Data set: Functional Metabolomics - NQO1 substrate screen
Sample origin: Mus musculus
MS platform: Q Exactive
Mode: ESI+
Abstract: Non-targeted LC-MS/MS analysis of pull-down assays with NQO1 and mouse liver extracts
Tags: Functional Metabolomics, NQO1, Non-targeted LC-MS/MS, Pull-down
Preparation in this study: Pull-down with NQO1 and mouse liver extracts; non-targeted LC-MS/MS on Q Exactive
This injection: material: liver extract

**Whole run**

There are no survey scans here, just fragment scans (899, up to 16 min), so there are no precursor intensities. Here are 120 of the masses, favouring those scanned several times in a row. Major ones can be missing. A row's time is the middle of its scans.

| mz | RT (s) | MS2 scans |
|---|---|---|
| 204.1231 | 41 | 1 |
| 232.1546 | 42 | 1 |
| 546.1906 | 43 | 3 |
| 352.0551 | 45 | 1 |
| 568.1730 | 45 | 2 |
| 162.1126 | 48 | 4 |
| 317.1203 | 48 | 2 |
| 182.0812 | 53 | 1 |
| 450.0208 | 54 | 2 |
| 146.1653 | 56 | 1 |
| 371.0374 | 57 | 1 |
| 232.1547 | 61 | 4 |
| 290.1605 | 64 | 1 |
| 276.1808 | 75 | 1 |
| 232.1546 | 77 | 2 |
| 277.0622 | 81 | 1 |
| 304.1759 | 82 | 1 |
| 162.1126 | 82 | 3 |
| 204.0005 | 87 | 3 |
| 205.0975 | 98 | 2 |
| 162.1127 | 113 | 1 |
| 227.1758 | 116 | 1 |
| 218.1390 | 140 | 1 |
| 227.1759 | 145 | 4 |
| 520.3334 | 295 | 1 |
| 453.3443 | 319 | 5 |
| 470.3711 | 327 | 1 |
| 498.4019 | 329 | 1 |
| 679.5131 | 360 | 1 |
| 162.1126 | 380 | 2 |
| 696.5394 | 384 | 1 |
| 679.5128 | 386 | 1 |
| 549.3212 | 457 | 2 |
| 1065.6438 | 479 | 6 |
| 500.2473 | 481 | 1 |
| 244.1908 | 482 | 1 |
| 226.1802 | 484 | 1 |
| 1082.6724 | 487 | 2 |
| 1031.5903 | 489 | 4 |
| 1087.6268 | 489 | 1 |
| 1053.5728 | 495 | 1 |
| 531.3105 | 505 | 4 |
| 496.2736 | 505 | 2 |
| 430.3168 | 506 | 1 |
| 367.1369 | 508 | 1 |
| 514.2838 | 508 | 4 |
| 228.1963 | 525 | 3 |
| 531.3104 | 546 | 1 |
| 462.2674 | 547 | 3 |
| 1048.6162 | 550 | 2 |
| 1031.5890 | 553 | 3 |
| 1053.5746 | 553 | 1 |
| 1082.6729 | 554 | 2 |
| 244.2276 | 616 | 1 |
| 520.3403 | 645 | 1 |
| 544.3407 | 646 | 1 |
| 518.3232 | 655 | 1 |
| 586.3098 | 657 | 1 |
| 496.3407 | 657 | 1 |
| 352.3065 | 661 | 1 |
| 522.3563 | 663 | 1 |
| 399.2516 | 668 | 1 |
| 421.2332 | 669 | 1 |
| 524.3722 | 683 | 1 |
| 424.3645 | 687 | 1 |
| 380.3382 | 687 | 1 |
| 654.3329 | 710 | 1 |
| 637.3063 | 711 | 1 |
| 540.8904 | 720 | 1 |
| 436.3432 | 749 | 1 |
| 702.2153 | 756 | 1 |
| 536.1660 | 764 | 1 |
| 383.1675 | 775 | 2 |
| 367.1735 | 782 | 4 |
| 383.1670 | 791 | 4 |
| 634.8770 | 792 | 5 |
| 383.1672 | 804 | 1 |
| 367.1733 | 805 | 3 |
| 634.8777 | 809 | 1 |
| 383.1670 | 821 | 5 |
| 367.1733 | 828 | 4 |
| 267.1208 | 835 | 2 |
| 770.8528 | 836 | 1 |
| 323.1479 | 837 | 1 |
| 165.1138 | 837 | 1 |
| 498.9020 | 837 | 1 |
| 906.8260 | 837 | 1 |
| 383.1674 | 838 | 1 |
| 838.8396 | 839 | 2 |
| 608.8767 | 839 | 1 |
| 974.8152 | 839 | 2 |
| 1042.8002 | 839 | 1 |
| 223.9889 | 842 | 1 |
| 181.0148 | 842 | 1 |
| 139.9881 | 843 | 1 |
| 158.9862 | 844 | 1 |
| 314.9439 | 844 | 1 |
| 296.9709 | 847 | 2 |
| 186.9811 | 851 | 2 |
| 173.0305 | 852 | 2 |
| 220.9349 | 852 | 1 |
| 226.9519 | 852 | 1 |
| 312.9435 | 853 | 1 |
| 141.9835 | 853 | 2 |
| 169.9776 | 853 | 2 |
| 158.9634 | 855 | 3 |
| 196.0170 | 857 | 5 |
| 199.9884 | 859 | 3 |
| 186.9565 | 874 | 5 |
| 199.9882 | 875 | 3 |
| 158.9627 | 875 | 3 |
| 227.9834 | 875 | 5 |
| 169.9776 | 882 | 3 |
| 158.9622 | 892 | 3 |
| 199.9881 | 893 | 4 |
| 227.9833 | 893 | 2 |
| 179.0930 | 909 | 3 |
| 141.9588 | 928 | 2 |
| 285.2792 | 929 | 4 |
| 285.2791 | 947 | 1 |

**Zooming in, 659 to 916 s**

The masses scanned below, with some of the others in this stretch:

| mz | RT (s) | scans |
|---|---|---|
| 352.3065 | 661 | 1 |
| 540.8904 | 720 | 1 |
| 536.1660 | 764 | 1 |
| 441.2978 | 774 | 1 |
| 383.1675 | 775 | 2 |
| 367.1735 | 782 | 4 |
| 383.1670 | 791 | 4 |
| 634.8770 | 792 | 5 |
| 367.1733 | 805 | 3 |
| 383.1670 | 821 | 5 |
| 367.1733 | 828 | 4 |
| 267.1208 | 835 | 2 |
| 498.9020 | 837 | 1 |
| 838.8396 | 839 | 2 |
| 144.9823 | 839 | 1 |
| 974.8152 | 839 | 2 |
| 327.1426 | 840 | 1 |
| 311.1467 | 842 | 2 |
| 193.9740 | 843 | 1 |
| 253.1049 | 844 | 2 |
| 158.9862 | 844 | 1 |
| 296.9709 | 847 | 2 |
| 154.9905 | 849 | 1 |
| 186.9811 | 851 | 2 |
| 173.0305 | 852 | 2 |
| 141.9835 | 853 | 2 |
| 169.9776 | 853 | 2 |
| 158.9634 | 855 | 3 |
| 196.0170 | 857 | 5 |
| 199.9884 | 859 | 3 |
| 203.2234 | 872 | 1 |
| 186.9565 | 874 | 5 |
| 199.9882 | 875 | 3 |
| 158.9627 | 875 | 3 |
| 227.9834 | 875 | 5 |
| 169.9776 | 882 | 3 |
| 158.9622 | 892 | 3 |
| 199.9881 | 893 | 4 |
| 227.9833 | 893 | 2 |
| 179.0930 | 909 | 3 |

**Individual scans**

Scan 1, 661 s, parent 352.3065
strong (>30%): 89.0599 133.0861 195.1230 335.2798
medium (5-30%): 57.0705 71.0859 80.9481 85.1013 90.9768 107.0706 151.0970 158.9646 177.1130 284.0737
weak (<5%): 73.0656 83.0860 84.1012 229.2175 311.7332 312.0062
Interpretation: Tentatively 2-[2-[2-(2-decoxyethoxy)ethoxy]ethoxy]ethanol, CCCCCCCCCCOCCOCCOCCOCCO or a related isomer (C18H38O5, [M+NH4]+). Class: Organooxygen compounds.
Assigned peaks: 57.0705: C4H9+ | 71.0859: C5H11+ | 85.1013: C6H13+ | 107.0706: C4H11O3+ | 151.0970: C6H15O4+ | 195.1230: C8H19O5+ | 335.2798: C18H39O5+

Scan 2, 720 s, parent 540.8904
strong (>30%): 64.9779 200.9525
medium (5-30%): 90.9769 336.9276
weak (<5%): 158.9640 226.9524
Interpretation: Reads as inorganic or metal-containing ion.

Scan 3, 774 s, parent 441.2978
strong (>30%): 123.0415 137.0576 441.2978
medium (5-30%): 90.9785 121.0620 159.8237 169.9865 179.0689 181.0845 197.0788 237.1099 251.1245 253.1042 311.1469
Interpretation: Ion C26H42NaO4+, likely [M+Na]+ of C26H42O4; structure open. Class: Benzene and substituted derivatives. Another ion of the same compound would help confirm this.
Assigned peaks: 90.9785: C3NaO2+ | 121.0620: C6H10NaO+ | 123.0415: C5H8NaO2+ | 137.0576: C6H10NaO2+ | 179.0689: C8H12NaO3+ | 181.0845: C8H14NaO3+ | 197.0788: C8H14NaO4+ | 237.1099: C11H18NaO4+ | 441.2978: precursor

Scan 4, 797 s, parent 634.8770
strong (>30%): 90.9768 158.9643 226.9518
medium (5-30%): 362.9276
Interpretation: Reads as salt cluster ion.

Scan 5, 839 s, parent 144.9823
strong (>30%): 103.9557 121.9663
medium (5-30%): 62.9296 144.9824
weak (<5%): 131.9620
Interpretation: Reads as inorganic or metal-containing ion.

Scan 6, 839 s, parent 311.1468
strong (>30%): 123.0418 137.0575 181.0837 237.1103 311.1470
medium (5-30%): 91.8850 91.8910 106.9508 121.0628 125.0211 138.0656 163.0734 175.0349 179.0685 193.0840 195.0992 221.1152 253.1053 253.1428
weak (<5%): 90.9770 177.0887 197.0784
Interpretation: Ion C14H24NaO6+, likely [M+Na]+ of C14H24O6; structure open.
Assigned peaks: 121.0628: C6H10NaO+ | 123.0418: C5H8NaO2+ | 125.0211: C4H6NaO3+ | 137.0575: C6H10NaO2+ | 163.0734: C8H12NaO2+ | 177.0887: C9H14NaO2+ | 179.0685: C8H12NaO3+ | 181.0837: C8H14NaO3+ | 193.0840: C9H14NaO3+ | 195.0992: C9H16NaO3+ | 197.0784: C8H14NaO4+ | 221.1152: C11H18NaO3+ | 237.1103: C11H18NaO4+ | 253.1053: C11H18NaO5+ | 311.1470: precursor

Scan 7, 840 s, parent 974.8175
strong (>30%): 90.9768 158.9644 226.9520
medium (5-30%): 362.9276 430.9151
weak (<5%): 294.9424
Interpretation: Reads as salt cluster ion.

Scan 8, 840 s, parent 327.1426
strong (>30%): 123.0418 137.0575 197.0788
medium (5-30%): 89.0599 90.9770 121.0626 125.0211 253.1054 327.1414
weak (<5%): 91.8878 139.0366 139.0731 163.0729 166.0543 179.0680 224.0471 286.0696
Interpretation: Ion C14H24NaO7+, likely [M+Na]+ of C14H24O7; structure open.
Assigned peaks: 89.0599: C4H9O2+ | 121.0626: C6H10NaO+ | 123.0418: C5H8NaO2+ | 125.0211: C4H6NaO3+ | 137.0575: C6H10NaO2+ | 139.0731: C6H12NaO2+ | 197.0788: C8H14NaO4+ | 253.1054: C11H18NaO5+ | 327.1414: precursor

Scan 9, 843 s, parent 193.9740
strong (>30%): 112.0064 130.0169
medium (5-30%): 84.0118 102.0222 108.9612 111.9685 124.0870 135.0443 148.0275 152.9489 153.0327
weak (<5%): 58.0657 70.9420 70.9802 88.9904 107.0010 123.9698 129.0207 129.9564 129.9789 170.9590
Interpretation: Reads as inorganic or metal-containing ion. This scan alone may not settle the call.

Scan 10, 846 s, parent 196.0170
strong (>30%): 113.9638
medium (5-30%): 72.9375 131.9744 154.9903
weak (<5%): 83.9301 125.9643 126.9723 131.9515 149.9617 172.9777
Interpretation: Reads as inorganic or metal-containing ion.

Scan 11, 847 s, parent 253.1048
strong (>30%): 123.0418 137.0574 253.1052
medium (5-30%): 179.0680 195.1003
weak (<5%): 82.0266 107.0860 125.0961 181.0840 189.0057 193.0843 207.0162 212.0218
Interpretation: Ion formula probably C11H18NaO5+.
Assigned peaks: 123.0418: C5H8NaO2+ | 137.0574: C6H10NaO2+ | 179.0680: C8H12NaO3+ | 195.1003: C9H16NaO3+ | 253.1052: precursor

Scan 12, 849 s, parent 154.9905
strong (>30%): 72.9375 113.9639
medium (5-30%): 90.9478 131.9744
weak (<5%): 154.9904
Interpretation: Reads as inorganic or metal-containing ion.

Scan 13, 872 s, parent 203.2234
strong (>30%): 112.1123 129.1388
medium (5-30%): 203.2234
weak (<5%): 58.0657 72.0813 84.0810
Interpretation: Spermine, C10H26N4, [M+H]+, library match (level 2). SMILES NCCCNCCCCNCCCN.
Assigned peaks: 58.0657: C3H8N+ | 72.0813: C4H10N+ | 84.0810: C5H10N+ | 129.1388: C7H17N2+ from *CCCCNCCCN | 203.2234: precursor

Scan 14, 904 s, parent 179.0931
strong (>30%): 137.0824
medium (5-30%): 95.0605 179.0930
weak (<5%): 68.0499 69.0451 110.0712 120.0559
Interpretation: Ion formula C8H11N4O+; adduct and structure open.
Assigned peaks: 95.0605: C5H7N2+ | 120.0559: C6H6N3+ | 137.0824: C6H9N4+ | 179.0930: precursor

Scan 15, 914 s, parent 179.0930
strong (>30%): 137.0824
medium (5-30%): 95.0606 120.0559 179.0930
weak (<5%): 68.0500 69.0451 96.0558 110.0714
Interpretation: Ion formula C8H11N4O+; adduct and structure open.
Assigned peaks: 95.0606: C5H7N2+ | 120.0559: C6H6N3+ | 137.0824: C6H9N4+ | 179.0930: precursor

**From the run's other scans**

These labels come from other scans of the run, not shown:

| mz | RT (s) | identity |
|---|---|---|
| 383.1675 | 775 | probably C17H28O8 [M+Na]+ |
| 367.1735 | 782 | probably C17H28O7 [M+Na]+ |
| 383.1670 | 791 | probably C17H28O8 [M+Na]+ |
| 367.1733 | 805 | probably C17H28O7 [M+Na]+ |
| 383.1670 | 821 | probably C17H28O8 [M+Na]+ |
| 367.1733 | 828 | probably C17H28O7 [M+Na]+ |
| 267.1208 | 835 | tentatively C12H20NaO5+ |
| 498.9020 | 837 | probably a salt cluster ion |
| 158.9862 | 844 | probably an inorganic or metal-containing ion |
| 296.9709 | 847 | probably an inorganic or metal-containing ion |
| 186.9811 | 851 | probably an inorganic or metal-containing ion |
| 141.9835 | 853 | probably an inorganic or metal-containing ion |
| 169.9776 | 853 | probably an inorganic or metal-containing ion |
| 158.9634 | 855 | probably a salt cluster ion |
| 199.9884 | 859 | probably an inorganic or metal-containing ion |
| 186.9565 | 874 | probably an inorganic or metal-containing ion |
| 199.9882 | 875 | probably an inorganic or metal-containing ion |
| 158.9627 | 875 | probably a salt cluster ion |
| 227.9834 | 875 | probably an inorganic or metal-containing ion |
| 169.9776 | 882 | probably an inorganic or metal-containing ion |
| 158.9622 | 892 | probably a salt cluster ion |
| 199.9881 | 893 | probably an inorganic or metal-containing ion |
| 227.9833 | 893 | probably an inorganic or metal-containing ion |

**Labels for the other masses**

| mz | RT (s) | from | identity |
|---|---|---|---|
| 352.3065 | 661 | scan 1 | tentatively 2-[2-[2-(2-decoxyethoxy)ethoxy]ethoxy]ethanol or an isomer, C18H38O5 [M+NH4]+, usually a lab contaminant |
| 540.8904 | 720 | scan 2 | probably an inorganic or metal-containing ion |
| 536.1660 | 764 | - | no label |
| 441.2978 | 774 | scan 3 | probably C26H42O4 [M+Na]+ |
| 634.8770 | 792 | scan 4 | probably a salt cluster ion |
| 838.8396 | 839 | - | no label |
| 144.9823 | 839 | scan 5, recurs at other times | probably an inorganic or metal-containing ion (perhaps background, or a peak's tail) |
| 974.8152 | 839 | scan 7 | probably a salt cluster ion |
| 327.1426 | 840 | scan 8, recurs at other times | probably C14H24O7 [M+Na]+ (perhaps background, or a peak's tail) |
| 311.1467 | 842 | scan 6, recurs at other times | probably C14H24O6 [M+Na]+ (perhaps background, or a peak's tail) |
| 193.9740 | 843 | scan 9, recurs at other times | probably an inorganic or metal-containing ion (perhaps background, or a peak's tail) |
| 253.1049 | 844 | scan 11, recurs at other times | tentatively C11H18NaO5+ (perhaps background, or a peak's tail) |
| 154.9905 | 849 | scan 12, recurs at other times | probably an inorganic or metal-containing ion (perhaps background, or a peak's tail) |
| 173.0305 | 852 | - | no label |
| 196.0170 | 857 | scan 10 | probably an inorganic or metal-containing ion |
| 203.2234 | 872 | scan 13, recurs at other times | putatively Spermine, C10H26N4 [M+H]+ (perhaps background, or a peak's tail) |
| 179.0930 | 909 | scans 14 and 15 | C8H11N4O+ |